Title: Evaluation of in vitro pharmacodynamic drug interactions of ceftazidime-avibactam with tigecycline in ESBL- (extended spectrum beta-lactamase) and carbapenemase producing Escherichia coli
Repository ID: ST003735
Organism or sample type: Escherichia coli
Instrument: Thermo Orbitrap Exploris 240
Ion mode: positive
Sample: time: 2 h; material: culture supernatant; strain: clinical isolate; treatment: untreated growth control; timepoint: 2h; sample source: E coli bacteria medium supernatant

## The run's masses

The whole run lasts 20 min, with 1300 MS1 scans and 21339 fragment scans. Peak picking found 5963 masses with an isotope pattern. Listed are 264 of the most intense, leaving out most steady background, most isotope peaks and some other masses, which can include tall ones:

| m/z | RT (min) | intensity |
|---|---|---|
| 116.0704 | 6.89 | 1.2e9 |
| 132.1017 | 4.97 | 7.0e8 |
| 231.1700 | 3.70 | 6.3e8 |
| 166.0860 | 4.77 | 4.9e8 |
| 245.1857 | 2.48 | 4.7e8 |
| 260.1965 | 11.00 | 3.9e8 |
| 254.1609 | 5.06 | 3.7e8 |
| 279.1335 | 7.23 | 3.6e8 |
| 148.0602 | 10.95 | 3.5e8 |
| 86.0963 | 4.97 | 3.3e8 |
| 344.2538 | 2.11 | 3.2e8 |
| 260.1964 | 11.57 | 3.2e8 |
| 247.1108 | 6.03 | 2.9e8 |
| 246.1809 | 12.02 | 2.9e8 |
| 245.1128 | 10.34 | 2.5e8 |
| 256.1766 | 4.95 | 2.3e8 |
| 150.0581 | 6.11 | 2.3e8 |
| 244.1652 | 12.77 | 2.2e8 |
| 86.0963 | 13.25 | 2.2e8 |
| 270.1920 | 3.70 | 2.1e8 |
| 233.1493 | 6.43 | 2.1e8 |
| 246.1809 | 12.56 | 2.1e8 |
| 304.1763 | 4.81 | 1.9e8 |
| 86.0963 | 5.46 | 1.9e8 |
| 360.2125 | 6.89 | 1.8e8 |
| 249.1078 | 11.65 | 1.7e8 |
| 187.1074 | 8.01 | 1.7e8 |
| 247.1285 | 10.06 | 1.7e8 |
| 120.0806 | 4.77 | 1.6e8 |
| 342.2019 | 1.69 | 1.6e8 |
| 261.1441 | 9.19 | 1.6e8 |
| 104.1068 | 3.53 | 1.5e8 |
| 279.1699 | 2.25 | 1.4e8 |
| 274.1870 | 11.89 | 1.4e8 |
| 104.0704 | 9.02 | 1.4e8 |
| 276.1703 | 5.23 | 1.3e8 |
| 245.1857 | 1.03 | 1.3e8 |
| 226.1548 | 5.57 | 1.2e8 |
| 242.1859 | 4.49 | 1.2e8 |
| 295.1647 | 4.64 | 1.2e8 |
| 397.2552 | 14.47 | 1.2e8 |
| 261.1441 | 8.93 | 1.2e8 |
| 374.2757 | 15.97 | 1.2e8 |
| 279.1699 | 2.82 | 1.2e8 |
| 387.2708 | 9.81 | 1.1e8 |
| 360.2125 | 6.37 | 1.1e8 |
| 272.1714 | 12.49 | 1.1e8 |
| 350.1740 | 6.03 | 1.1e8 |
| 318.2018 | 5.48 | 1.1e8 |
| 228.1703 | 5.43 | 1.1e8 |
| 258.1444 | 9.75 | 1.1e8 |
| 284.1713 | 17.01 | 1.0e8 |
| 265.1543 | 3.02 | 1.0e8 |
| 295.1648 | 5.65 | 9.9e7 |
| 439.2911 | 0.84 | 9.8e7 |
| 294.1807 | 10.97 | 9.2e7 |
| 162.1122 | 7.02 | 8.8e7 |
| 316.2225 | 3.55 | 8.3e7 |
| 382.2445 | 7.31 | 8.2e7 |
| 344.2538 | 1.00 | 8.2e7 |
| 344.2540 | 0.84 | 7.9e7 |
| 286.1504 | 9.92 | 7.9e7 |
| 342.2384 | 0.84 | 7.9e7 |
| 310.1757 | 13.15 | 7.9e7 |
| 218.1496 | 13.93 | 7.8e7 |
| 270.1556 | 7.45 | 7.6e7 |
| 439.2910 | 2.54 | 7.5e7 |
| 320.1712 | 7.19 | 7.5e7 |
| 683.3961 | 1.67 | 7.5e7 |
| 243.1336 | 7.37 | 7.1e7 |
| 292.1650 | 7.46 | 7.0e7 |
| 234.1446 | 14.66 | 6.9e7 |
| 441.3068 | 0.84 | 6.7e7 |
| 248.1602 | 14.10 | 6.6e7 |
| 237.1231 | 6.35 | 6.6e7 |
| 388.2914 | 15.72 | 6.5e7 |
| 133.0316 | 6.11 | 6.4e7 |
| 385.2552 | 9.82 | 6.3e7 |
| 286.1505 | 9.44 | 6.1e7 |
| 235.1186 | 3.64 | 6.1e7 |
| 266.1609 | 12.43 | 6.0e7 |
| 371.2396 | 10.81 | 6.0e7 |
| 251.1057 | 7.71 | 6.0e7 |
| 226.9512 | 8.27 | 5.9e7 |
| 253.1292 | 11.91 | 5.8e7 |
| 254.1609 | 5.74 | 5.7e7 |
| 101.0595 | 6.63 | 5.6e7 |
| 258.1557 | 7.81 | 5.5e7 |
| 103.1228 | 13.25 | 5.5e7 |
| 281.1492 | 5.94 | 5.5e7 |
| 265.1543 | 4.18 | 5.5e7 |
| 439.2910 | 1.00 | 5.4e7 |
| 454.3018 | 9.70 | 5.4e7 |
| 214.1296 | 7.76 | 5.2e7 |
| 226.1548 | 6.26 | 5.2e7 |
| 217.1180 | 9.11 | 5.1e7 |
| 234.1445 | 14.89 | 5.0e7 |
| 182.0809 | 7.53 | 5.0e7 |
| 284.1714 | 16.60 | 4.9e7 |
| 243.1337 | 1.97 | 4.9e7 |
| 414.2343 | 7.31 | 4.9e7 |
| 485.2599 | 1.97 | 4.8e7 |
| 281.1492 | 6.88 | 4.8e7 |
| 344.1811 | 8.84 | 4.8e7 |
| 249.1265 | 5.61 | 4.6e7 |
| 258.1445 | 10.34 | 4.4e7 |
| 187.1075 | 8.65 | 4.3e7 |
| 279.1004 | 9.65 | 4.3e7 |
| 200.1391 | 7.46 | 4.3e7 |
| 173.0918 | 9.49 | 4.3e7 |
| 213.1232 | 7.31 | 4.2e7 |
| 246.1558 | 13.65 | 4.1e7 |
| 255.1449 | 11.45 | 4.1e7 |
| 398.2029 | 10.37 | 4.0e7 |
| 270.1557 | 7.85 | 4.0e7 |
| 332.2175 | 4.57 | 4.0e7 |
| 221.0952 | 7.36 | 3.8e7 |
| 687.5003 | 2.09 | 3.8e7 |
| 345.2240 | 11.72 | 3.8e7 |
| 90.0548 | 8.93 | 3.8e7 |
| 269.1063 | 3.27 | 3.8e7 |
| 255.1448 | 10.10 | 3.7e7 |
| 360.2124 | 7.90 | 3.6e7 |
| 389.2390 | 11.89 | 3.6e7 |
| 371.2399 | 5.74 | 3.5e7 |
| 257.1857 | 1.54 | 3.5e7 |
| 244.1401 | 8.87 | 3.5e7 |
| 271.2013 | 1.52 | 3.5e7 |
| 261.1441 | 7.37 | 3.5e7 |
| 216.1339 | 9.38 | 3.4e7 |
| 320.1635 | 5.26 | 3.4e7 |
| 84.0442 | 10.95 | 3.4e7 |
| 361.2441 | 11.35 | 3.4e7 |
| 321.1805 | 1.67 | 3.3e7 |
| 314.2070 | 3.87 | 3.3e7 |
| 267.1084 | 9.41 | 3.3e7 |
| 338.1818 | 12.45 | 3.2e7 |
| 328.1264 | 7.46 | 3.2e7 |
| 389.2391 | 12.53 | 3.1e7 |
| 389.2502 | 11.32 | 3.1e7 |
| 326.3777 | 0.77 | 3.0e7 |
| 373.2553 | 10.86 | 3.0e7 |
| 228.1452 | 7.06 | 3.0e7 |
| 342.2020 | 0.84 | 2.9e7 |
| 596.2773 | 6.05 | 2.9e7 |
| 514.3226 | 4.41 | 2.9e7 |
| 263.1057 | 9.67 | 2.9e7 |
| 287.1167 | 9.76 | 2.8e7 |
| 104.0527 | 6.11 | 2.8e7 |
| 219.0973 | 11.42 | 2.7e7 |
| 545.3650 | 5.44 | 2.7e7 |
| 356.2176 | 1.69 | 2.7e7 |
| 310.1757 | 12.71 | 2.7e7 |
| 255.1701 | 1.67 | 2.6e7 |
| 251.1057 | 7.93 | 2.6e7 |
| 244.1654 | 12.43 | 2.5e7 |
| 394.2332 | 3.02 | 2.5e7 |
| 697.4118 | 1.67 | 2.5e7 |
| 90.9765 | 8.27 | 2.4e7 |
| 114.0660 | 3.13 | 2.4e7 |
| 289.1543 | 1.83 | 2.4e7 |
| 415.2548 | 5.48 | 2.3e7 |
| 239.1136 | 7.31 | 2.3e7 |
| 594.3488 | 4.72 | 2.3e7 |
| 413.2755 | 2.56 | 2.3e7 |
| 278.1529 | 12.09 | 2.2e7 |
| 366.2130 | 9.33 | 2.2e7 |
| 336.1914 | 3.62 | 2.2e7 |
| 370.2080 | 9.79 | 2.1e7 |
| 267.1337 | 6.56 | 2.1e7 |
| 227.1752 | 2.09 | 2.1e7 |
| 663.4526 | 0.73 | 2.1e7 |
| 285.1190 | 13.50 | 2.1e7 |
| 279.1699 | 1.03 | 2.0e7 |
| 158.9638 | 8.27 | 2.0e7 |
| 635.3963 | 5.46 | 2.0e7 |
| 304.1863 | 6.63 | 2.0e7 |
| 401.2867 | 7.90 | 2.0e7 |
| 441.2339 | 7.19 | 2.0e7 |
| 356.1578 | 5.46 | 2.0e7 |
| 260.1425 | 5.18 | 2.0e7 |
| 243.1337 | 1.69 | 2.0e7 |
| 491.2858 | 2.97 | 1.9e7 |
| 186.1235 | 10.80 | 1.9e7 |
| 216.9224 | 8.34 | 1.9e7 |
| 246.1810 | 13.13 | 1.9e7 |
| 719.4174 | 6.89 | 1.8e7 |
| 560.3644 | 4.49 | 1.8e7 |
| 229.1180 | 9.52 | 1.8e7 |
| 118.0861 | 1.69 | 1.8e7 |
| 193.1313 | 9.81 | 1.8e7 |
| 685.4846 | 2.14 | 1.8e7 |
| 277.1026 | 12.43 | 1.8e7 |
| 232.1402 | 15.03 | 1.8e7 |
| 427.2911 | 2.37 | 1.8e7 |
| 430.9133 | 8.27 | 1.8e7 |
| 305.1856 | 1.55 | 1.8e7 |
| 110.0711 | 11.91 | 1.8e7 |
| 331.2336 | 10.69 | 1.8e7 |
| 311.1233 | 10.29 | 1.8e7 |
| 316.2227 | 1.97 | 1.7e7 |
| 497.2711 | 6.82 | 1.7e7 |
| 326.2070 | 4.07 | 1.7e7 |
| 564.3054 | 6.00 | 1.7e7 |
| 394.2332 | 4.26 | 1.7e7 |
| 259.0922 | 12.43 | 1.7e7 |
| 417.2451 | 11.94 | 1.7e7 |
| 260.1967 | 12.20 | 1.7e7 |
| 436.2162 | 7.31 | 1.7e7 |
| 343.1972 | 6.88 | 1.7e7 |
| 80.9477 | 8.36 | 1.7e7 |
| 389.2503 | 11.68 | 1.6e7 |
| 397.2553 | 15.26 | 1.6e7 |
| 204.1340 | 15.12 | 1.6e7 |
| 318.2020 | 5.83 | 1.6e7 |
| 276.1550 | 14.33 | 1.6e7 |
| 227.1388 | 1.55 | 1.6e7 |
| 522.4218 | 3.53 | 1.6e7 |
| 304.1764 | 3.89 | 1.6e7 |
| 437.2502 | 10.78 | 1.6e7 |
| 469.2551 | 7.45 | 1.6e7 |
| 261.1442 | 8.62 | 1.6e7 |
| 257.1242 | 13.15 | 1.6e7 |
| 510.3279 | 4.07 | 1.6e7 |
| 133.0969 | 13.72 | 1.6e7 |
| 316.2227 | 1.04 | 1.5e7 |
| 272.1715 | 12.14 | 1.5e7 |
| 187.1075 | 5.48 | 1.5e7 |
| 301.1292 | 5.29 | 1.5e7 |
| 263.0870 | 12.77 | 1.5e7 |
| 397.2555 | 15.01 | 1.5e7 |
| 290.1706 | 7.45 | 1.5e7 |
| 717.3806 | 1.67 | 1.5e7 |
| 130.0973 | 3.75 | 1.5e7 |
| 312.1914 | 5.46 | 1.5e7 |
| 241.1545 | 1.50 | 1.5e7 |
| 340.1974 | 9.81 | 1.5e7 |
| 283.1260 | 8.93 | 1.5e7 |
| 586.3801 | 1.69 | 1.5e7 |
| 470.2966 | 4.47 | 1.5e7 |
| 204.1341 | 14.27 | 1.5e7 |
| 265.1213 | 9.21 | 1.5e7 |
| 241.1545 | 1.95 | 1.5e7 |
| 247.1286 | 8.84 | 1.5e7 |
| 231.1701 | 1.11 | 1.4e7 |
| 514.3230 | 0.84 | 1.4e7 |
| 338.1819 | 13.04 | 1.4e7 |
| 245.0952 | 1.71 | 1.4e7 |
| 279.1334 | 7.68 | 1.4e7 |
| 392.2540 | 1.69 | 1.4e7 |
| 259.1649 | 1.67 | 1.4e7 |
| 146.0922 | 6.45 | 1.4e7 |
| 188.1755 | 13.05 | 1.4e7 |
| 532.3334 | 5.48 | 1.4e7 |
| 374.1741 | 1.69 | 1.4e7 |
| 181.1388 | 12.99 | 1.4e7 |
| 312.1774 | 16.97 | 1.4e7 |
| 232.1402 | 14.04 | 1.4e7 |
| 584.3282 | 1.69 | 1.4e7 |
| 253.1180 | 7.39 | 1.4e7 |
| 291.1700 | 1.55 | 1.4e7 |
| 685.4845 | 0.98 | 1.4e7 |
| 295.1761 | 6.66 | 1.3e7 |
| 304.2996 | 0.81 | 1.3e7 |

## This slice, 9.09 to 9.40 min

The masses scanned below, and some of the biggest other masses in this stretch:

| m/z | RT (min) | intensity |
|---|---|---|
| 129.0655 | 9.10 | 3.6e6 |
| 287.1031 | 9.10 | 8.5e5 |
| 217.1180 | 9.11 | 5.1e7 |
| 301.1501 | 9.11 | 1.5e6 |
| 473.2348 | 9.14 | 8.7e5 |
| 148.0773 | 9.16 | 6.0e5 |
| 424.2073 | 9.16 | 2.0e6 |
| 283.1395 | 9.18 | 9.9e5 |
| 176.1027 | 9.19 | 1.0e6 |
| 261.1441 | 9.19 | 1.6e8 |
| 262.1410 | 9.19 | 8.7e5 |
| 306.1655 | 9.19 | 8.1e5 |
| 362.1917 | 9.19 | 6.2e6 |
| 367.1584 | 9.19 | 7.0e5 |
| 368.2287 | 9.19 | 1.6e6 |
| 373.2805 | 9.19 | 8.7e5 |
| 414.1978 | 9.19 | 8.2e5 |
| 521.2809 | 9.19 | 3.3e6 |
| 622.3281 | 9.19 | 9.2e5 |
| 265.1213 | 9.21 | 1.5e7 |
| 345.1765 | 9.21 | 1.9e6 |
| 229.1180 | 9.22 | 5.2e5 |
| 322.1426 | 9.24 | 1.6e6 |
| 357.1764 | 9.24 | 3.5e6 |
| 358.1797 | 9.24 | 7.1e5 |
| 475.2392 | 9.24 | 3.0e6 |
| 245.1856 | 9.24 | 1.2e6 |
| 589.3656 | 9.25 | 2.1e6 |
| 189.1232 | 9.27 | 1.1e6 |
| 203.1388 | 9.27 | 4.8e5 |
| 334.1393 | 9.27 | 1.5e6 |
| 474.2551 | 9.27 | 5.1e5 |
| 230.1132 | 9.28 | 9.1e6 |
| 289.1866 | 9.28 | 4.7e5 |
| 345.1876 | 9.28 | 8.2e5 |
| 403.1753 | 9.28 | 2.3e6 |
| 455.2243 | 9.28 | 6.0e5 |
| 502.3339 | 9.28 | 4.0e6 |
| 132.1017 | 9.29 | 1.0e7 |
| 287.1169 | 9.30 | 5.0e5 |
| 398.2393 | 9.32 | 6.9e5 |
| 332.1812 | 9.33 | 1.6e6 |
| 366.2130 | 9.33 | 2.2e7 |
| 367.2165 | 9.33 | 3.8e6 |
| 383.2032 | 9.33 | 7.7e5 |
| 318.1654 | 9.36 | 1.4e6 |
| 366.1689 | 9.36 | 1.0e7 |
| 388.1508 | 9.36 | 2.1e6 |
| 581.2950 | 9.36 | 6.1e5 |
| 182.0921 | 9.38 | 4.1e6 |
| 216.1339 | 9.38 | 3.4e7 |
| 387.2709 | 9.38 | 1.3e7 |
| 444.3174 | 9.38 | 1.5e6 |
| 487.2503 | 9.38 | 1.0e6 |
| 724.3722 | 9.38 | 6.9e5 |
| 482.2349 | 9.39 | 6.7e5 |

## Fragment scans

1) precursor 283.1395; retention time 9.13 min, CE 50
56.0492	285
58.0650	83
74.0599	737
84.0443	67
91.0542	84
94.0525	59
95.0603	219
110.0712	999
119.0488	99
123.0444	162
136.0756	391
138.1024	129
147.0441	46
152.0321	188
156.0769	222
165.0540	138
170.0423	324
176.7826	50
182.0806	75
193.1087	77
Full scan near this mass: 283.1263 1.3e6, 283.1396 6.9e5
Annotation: Ion formula C12H19N4O4+; adduct and structure open. This ion alone may not settle the call. Estimated probability 0.94.
Assigned peaks:
  56.0492 = C3H6N+
  58.0650 = C3H8N+
  74.0599 = C3H8NO+
  84.0443 = C4H6NO+ loss of C8H13N3O3
  91.0542 = C7H7+ loss of C5H12N4O4
  95.0603 = C5H7N2+ loss of C7H12N2O4
  110.0712 = C5H8N3+ loss of C7H11NO4
  119.0488 = C8H7O+ loss of C4H12N4O3
  123.0444 = C7H7O2+ loss of C5H12N4O2
  136.0756 = C8H10NO+ loss of C4H9N3O3
  138.1024 = C7H12N3+ loss of C5H7NO4
  147.0441 = C9H7O2+ loss of C3H12N4O2
  152.0321 = C5H4N4O2+•
  156.0769 = C6H10N3O2+ loss of C6H9NO2
  165.0540 = C9H9O3+ loss of C3H10N4O
  170.0423 = C5H6N4O3+•
  182.0806 = C9H12NO3+ loss of C3H7N3O
  193.1087 = C9H13N4O+ loss of C3H6O3

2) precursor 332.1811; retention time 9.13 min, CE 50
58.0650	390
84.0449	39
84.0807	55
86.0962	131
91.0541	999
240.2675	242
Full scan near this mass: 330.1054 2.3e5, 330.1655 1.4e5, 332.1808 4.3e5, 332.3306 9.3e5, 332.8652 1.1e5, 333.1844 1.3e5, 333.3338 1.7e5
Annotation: Likely formula C14H25N3O6 ([M+H]+, ion C14H26N3O6+). Estimated probability 0.97. Class: Polypeptides.
Ranked candidates for C14H25N3O6 [M+H]+:
  0.27 Ile-Ala-Glu, CCC(C)C(N)C(=O)NC(C)C(=O)NC(CCC(=O)O)C(=O)O
  0.13 Ala-Ile-Glu, CCC(C)C(NC(=O)C(C)N)C(=O)NC(CCC(=O)O)C(=O)O
  0.60 other
Assigned peaks:
  58.0650 = C3H8N+
  84.0807 = C5H10N+
  86.0962 = C5H12N+
  91.0541 = C7H7+

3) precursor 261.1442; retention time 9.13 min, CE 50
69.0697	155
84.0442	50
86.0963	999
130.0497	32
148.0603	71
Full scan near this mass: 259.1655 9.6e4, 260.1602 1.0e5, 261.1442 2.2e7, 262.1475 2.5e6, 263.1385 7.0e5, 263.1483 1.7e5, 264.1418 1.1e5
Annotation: Level 3: C11H20N2O5 | [M+H]+ | Leu-Glu or isomer | CC(C)CC(N)C(=O)NC(CCC(=O)O)C(=O)O Could also be Isoleucylglutamate (CCC(C)C(N)C(=O)NC(CCC(=O)O)C(=O)O). Compound class: Carboxylic acids and derivatives.
Assigned peaks:
  69.0697 = C5H9+ loss of C6H12N2O5
  84.0442 = C4H6NO+ loss of C7H15NO4
  86.0963 = C5H12N+ loss of C6H9NO5
  130.0497 = C5H8NO3+ loss of C6H13NO2
  148.0603 = C5H10NO4+ loss of C6H11NO

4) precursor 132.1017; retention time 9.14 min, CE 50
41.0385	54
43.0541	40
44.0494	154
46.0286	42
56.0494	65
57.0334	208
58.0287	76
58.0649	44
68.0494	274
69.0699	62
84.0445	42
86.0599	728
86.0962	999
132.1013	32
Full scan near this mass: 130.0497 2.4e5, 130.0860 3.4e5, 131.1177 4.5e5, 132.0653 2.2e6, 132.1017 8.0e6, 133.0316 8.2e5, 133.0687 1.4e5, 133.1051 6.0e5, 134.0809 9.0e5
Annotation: Ion formula C6H14NO2+; adduct and structure open. Estimated probability 1.00. Class: Carboxylic acids and derivatives. Possibly formed in the source.
Assigned peaks:
  41.0385 = C3H5+ loss of C3H9NO2
  44.0494 = C2H6N+ loss of C4H8O2
  46.0286 = CH4NO+ loss of C5H10O
  56.0494 = C3H6N+ loss of C3H8O2
  57.0334 = C3H5O+ loss of C3H9NO
  58.0287 = C2H4NO+ loss of C4H10O
  58.0649 = C3H8N+ loss of C3H6O2
  68.0494 = C4H6N+
  69.0699 = C5H9+ loss of CH5NO2
  84.0445 = C4H6NO+
  86.0599 = C4H8NO+ loss of C2H6O
  86.0962 = C5H12N+ loss of CH2O2
  132.1013 = C6H14NO2+ precursor

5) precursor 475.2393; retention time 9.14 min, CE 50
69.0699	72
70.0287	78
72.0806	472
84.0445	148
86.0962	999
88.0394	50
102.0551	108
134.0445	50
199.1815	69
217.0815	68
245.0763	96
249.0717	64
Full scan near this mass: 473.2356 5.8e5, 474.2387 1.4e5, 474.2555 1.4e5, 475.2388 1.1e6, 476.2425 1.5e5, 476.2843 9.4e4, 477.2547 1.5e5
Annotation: Ion formula C20H35N4O9+; adduct and structure open. Estimated probability 1.00. Class: Polypeptides.
Assigned peaks:
  69.0699 = C5H9+
  70.0287 = C3H4NO+
  72.0806 = C4H10N+
  84.0445 = C4H6NO+
  86.0962 = C5H12N+
  88.0394 = C3H6NO2+
  102.0551 = C4H8NO2+
  134.0445 = C4H8NO4+
  217.0815 = C8H13N2O5+
  245.0763 = C9H13N2O6+
  249.0717 = C8H13N2O7+

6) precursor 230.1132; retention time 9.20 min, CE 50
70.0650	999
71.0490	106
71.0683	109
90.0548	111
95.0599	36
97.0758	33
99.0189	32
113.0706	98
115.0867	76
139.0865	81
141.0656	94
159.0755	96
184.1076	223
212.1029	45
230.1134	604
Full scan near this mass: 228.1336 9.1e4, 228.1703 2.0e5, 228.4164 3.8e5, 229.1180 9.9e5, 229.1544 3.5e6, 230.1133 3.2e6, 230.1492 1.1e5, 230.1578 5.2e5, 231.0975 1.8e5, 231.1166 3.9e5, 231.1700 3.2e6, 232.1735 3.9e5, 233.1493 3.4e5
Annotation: Ion formula C9H16N3O4+; adduct and structure open. Estimated probability 0.99. Class: Carboxylic acids and derivatives.
Assigned peaks:
  70.0650 = C4H8N+ loss of C5H8N2O4
  71.0490 = C4H7O+ loss of C5H9N3O3
  90.0548 = C3H8NO2+ loss of C6H8N2O2
  113.0706 = C5H9N2O+ loss of C4H7NO3
  115.0867 = C5H11N2O+ loss of C4H5NO3
  139.0865 = C7H11N2O+ loss of C2H5NO3
  141.0656 = C6H9N2O2+ loss of C3H7NO2
  159.0755 = C6H11N2O3+ loss of C3H5NO
  184.1076 = C8H14N3O2+ loss of CH2O2
  212.1029 = C9H14N3O3+ loss of H2O
  230.1134 = C9H16N3O4+ precursor

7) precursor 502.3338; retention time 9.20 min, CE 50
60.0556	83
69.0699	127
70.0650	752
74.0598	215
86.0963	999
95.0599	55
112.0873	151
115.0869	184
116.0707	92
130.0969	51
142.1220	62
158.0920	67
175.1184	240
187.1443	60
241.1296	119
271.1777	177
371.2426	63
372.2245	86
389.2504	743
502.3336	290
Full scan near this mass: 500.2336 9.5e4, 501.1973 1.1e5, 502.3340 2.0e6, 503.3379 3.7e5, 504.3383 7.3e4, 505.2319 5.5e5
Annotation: Likely formula C22H43N7O6 ([M+H]+, ion C22H44N7O6+). Estimated probability 0.99.
Assigned peaks:
  69.0699 = C5H9+
  70.0650 = C4H8N+
  74.0598 = C3H8NO+
  86.0963 = C5H12N+
  95.0599 = C5H7N2+
  112.0873 = C5H10N3+
  115.0869 = C5H11N2O+
  116.0707 = C5H10NO2+
  130.0969 = C5H12N3O+
  142.1220 = C8H16NO+
  158.0920 = C6H12N3O2+
  175.1184 = C6H15N4O2+
  187.1443 = C9H19N2O2+
  241.1296 = C10H17N4O3+
  372.2245 = C16H30N5O5+ loss of C6H14N2O
  389.2504 = C16H33N6O5+ loss of C6H11NO
  502.3336 = C22H44N7O6+ precursor

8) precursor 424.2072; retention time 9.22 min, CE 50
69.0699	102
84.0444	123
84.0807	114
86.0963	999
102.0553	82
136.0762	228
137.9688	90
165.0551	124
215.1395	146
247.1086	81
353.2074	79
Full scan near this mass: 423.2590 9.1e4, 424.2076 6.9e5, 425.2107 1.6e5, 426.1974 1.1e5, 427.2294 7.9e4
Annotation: Likely formula C20H29N3O7 ([M+H]+, ion C20H30N3O7+). Estimated probability 0.98. Class: Polypeptides.
Ranked candidates for C20H29N3O7 [M+H]+:
  0.53 Ile-Glu-Tyr, CCC(C)C(N)C(=O)NC(CCC(=O)O)C(=O)NC(Cc1ccc(O)cc1)C(=O)O
  0.05 Leu-Glu-Tyr, CC(C)CC(N)C(=O)NC(CCC(=O)O)C(=O)NC(Cc1ccc(O)cc1)C(=O)O
  0.42 other
Assigned peaks:
  69.0699 = C5H9+
  84.0444 = C4H6NO+
  84.0807 = C5H10N+
  86.0963 = C5H12N+
  102.0553 = C4H8NO2+
  136.0762 = C8H10NO+
  165.0551 = C9H9O3+
  215.1395 = C10H19N2O3+
  353.2074 = C18H29N2O5+ loss of C2HNO2

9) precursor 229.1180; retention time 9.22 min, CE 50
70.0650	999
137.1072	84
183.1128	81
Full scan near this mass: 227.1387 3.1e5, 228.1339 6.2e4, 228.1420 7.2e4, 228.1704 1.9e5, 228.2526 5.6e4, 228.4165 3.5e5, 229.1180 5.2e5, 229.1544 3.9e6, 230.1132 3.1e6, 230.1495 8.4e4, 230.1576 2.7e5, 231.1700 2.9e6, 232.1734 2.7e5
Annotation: Likely formula C10H16N2O4 ([M+H]+, ion C10H17N2O4+). Estimated probability 0.93. Class: Carboxylic acids and derivatives.
Assigned peaks:
  70.0650 = C4H8N+ loss of C6H9NO4
  137.1072 = C8H13N2+ loss of C2H4O4
  183.1128 = C9H15N2O2+ loss of CH2O2

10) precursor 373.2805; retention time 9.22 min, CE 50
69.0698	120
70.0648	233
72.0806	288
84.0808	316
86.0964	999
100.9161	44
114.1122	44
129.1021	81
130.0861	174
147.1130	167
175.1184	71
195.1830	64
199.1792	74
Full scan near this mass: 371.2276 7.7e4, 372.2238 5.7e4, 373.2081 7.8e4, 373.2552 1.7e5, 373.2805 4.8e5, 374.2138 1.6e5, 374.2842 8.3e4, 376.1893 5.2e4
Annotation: [M+H]+ of C18H36N4O4. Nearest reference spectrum isoleucylisoleucyllysine, CCC(C)C(N)C(=O)NC(C(=O)NC(CCCCN)C(=O)O)C(C)CC; the fit is partial, so an isomer is as likely.
Assigned peaks:
  70.0648 = C4H8N+
  72.0806 = C4H10N+
  84.0808 = C5H10N+
  86.0964 = C5H12N+
  129.1021 = C6H13N2O+
  130.0861 = C6H12NO2+
  147.1130 = C6H15N2O2+

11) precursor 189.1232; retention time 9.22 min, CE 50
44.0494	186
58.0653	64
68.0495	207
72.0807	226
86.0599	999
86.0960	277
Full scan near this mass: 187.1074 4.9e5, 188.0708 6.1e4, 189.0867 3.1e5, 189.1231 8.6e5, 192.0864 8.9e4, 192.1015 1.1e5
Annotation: Likely formula C8H16N2O3 ([M+H]+, ion C8H17N2O3+). Estimated probability 0.95. Class: Carboxylic acids and derivatives.
Assigned peaks:
  44.0494 = C2H6N+ loss of C6H11NO3
  58.0653 = C3H8N+ loss of C5H9NO3
  68.0495 = C4H6N+ loss of C4H11NO3
  72.0807 = C4H10N+ loss of C4H7NO3
  86.0599 = C4H8NO+ loss of C4H9NO2
  86.0960 = C5H12N+ loss of C3H5NO3

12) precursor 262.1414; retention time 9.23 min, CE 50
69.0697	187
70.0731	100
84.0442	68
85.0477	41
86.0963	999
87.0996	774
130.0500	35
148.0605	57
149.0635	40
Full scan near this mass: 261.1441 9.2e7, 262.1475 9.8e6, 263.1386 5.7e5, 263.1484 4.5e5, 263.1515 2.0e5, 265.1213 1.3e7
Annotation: Best ion formula, uncertain: C13H21NNaO3+. This ion alone may not settle the call. Estimated probability 0.76. The spectrum may be mixed.
Assigned peaks:
  69.0697 = C5H9+ loss of C8H12NNaO3
  84.0442 = C4H6NO+ loss of C9H15NaO2
  86.0963 = C5H12N+ loss of C8H9NaO3

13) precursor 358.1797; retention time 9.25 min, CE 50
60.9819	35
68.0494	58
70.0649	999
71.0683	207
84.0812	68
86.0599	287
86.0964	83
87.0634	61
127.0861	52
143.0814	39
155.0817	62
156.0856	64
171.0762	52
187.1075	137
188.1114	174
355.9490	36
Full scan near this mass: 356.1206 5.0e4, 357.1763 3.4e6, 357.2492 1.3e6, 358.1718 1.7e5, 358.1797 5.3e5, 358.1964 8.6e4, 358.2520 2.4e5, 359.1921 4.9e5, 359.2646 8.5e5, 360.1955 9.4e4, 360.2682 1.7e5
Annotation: Likely formula C15H24N4O6 ([M+H]+, ion C15H25N4O6+). The selected precursor is its M+1 isotope peak. Estimated probability 0.93.

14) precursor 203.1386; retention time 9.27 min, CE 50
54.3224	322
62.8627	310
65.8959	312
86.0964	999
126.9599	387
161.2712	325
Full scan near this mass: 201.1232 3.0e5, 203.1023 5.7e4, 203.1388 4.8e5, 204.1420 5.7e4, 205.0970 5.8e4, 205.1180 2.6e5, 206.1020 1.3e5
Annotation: Best ion formula, uncertain: C9H19N2O3+. Some main peaks are unassigned, so the spectrum may be mixed.

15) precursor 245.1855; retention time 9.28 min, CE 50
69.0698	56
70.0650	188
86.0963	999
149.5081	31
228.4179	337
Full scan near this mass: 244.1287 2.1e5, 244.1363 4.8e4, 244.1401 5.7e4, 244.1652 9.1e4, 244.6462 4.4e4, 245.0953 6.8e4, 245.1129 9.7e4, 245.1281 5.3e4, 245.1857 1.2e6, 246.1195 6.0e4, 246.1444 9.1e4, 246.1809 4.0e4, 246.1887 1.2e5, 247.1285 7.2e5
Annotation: Tentatively H-Leu-Ile-OH, CCC(C)C(NC(=O)C(N)CC(C)C)C(=O)O or a related isomer (C12H24N2O3, [M+H]+). Estimated probability 0.58. Class: Carboxylic acids and derivatives.
Assigned peaks:
  69.0698 = C5H9+ loss of C7H16N2O3
  70.0650 = C4H8N+ loss of C8H17NO3
  86.0963 = C5H12N+ loss of C7H13NO3

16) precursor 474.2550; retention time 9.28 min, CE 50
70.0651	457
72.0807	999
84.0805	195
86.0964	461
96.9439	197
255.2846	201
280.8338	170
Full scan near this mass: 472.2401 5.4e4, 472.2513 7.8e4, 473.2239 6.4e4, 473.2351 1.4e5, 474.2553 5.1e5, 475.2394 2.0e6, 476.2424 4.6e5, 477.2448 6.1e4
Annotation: Likely formula C20H35N5O8 ([M+H]+, ion C20H36N5O8+). A better scan would help confirm this. Estimated probability 0.79.
Assigned peaks:
  70.0651 = C4H8N+
  72.0807 = C4H10N+
  84.0805 = C5H10N+
  86.0964 = C5H12N+

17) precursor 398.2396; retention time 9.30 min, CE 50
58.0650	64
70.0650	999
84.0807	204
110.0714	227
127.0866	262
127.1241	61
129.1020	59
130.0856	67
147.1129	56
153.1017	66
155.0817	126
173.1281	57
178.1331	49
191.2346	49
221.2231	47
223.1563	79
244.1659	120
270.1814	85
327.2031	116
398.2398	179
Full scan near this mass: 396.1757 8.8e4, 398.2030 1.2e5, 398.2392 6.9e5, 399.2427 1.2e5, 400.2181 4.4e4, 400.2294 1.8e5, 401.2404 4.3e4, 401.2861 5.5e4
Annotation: Likely formula C18H31N5O5 ([M+H]+, ion C18H32N5O5+). Estimated probability 0.88. Class: Polypeptides.
Ranked candidates for C18H31N5O5 [M+H]+:
  0.13 NCCCCC(NC(=O)C1CCCN1C(=O)C1CCCN1C(=O)CN)C(=O)O (in silico)
  0.04 NCCCCC(NC(=O)C1CCCN1C(=O)CNC(=O)C1CCCN1)C(=O)O (in silico)
  0.83 other
Assigned peaks:
  58.0650 = C3H8N+
  70.0650 = C4H8N+
  84.0807 = C5H10N+
  110.0714 = C5H8N3+
  127.0866 = C6H11N2O+
  129.1020 = C6H13N2O+
  130.0856 = C6H12NO2+
  147.1129 = C6H15N2O2+
  153.1017 = C8H13N2O+
  155.0817 = C7H11N2O2+
  173.1281 = C8H17N2O2+
  178.1331 = C10H16N3+
  244.1659 = C11H22N3O3+ loss of C7H10N2O2
  270.1814 = C13H24N3O3+ loss of C5H8N2O2
  327.2031 = C15H27N4O4+ loss of C3H5NO
  398.2398 = C18H32N5O5+ precursor

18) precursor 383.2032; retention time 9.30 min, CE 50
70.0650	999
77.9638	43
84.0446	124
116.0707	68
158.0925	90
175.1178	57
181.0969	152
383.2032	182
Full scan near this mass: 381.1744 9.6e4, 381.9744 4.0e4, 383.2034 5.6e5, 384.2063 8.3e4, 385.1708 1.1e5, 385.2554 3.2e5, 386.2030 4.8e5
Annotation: Tentatively PyroGlu-Pro-Arg, NC(N)=NCCCC(NC(=O)C1CCCN1C(=O)C1CCC(=O)N1)C(=O)O or a related isomer (C16H26N6O5, [M+H]+). Estimated probability 0.59. Class: Polypeptides.
Assigned peaks:
  70.0650 = C4H8N+
  84.0446 = C4H6NO+
  116.0707 = C5H10NO2+
  158.0925 = C6H12N3O2+
  175.1178 = C6H15N4O2+
  181.0969 = C9H13N2O2+
  383.2032 = C16H27N6O5+ precursor

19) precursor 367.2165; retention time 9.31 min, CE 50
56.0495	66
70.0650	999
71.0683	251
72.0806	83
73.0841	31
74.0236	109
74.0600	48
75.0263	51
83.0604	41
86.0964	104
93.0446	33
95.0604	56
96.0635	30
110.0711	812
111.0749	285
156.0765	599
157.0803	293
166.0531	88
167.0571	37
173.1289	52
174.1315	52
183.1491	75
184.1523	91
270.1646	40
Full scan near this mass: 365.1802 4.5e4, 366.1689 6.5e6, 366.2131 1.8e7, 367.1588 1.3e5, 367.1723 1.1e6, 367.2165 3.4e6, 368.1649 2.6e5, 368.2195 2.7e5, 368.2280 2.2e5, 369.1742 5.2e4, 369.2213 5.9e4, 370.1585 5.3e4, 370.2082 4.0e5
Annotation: Tentatively CCC(C)C(NC(=O)C1CCCN1)C(=O)NC(Cc1cnc[nH]1)C(=O)O or a related isomer (C17H27N5O4, [M+H]+). The selected precursor is its M+1 isotope peak. Estimated probability 0.50.

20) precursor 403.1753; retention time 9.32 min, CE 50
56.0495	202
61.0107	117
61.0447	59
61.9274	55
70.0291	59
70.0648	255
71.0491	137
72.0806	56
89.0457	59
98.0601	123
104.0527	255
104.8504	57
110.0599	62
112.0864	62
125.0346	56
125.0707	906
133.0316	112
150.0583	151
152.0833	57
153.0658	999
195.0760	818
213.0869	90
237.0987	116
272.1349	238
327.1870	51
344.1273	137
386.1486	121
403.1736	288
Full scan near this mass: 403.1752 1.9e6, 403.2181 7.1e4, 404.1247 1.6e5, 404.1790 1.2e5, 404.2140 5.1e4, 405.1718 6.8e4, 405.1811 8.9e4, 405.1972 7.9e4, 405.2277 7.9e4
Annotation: Neutral losses: NH3 to 386.1486. Tentative formulas, best first: C15H27N6O5S+ 0.75. If right, neutral C15H26N6O5S, [M+H]+. Under C15H27N6O5S+: peaks explained: 386.1486 C15H24N5O5S+, 344.1273 C14H22N3O5S+, 272.1349 C10H18N5O4+, 237.0987 C10H13N4O3+, 213.0869 C9H13N2O4+, 195.0760 C9H11N2O3+, 153.0658 C7H9N2O2+, 150.0583 C5H12NO2S+, 133.0316 C5H9O2S+, 125.0707 C6H9N2O+, 125.0346 C5H5N2O2+, 112.0864 C5H10N3+, 110.0599 C6H8NO+, 104.0527 C4H10NS+, 98.0601 C5H8NO+, 72.0806 C4H10N+, 71.0491 C4H7O+, 70.0648 C4H8N+, 70.0291 C3H4NO+, 61.0107 C2H5S+, 56.0495 C3H6N+.

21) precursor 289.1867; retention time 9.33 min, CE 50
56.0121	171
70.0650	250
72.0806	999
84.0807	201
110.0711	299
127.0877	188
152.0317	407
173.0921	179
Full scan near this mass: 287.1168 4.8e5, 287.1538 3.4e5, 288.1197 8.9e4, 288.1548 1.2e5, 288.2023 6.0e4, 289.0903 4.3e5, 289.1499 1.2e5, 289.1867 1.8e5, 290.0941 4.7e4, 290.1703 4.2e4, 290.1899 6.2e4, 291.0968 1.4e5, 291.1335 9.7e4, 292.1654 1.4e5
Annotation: By mass alone: 173.0921 C7H13N2O3+, 110.0711 C5H8N3+, 84.0807 C5H10N+, 72.0806 C4H10N+, 70.0650 C4H8N+. The spectrum may be mixed.

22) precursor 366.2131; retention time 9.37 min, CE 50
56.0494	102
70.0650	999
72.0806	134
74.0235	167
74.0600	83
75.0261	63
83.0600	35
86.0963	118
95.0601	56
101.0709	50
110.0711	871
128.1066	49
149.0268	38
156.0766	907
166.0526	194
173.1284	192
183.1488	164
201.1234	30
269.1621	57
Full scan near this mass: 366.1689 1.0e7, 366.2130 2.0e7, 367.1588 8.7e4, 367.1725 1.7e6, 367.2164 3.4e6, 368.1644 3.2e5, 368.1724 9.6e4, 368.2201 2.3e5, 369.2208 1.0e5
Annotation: Tentatively CCC(C)C(NC(=O)C1CCCN1)C(=O)NC(Cc1cnc[nH]1)C(=O)O or a related isomer (C17H27N5O4, [M+H]+). Estimated probability 0.51.
Ranked candidates for C17H27N5O4 [M+H]+:
  0.18 CCC(C)C(NC(=O)C1CCCN1)C(=O)NC(Cc1cnc[nH]1)C(=O)O
  0.08 CC(C)CC(NC(=O)C1CCCN1)C(=O)NC(Cc1cnc[nH]1)C(=O)O
  0.74 other
Assigned peaks:
  56.0494 = C3H6N+
  70.0650 = C4H8N+
  72.0806 = C4H10N+
  74.0235 = C2H4NO2+
  74.0600 = C3H8NO+
  86.0963 = C5H12N+
  95.0601 = C5H7N2+
  101.0709 = C4H9N2O+
  110.0711 = C5H8N3+
  128.1066 = C7H14NO+
  156.0766 = C6H10N3O2+
  166.0526 = C11H6N2+•
  173.1284 = C8H17N2O2+ loss of C9H11N3O2
  183.1488 = C10H19N2O+ loss of C7H9N3O3

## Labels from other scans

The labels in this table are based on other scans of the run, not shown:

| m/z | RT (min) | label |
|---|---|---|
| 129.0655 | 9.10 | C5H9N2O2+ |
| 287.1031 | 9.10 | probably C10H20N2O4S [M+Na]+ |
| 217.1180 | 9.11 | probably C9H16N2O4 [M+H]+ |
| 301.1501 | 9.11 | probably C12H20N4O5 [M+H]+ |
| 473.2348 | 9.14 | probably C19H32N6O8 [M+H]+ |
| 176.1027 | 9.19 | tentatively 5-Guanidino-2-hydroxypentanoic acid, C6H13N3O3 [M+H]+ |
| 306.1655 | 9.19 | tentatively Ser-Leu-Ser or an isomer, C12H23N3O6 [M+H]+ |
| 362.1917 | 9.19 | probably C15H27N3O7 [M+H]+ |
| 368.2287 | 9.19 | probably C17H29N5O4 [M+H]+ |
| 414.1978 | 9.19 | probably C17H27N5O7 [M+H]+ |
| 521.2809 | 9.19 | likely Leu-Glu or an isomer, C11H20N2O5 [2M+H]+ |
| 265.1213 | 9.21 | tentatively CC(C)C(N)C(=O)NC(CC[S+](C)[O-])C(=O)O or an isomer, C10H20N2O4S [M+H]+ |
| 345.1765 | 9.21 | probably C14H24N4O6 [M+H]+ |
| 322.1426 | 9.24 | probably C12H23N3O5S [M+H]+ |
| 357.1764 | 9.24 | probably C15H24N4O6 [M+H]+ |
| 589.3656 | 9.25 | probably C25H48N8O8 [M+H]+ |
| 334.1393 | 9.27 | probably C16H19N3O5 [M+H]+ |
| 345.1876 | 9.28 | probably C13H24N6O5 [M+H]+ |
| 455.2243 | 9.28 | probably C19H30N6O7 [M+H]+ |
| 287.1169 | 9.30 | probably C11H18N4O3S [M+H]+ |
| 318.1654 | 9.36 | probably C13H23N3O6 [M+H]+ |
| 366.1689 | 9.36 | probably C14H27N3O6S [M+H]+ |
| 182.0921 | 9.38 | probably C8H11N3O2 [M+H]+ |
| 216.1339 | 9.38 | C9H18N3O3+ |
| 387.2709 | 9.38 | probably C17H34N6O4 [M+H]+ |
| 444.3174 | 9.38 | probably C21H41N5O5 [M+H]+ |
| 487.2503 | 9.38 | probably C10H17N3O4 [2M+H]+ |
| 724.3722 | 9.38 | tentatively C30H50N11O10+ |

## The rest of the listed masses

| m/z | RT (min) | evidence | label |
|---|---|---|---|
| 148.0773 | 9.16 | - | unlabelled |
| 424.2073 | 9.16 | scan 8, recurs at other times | probably C20H29N3O7 [M+H]+ (perhaps background, or a peak's tail) |
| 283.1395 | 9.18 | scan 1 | probably C12H19N4O4+ |
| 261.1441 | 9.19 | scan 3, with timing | probably [M+H]+ of the molecule that gives 521.2809 (likely Leu-Glu or an isomer) |
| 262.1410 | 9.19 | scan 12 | tentatively C13H21NNaO3+ (the spectrum may be mixed) |
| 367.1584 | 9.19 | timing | probably [M+Na]+ of the molecule that gives 345.1765 (C14H24N4O6) |
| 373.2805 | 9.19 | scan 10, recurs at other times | tentatively isoleucylisoleucyllysine or an isomer, C18H36N4O4 [M+H]+ (perhaps background, or a peak's tail) |
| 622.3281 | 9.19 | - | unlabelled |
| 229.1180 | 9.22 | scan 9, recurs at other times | probably C10H16N2O4 [M+H]+ (perhaps background, or a peak's tail) |
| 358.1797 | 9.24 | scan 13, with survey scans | probably an isotope peak of 357.1764 |
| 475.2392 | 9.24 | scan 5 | C20H35N4O9+ |
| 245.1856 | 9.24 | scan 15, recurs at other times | tentatively H-Leu-Ile-OH or an isomer, C12H24N2O3 [M+H]+ (perhaps background, or a peak's tail) |
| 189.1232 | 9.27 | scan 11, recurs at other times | probably C8H16N2O3 [M+H]+ (perhaps background, or a peak's tail) |
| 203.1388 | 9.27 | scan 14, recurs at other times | tentatively C9H19N2O3+ (the spectrum may be mixed) (perhaps background, or a peak's tail) |
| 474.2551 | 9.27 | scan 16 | probably C20H35N5O8 [M+H]+ |
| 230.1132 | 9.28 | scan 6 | C9H16N3O4+ |
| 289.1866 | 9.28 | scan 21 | unlabelled |
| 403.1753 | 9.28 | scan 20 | unlabelled |
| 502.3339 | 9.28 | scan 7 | probably C22H43N7O6 [M+H]+ |
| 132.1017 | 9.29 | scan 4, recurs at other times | C6H14NO2+ (perhaps background, or a peak's tail) |
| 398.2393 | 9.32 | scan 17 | probably C18H31N5O5 [M+H]+ |
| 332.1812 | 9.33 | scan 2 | probably C14H25N3O6 [M+H]+ |
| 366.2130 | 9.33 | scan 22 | tentatively CCC(C)C(NC(=O)C1CCCN1)C(=O)NC(Cc1cnc[nH]1)C(=O)O or an isomer, C17H27N5O4 [M+H]+ |
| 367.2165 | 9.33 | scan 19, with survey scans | probably an isotope peak of 366.2130 |
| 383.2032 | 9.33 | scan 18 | tentatively PyroGlu-Pro-Arg or an isomer, C16H26N6O5 [M+H]+ |
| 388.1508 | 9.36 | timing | probably [M+Na]+ of the molecule that gives 366.1689 (C14H27N3O6S) |
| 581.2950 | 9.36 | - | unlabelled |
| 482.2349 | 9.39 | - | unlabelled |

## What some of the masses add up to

- At 9.19 min, 2 masses probably come from one molecule, likely Leu-Glu or an isomer (C11H20N2O5): 521.2809 [2M+H]+ and 261.1441 [M+H]+.
- At 9.21 min, 2 masses probably come from one molecule, C14H24N4O6: 345.1765 [M+H]+ and 367.1584 [M+Na]+.
- At 9.36 min, 2 masses probably come from one molecule, C14H27N3O6S: 366.1689 [M+H]+ and 388.1508 [M+Na]+.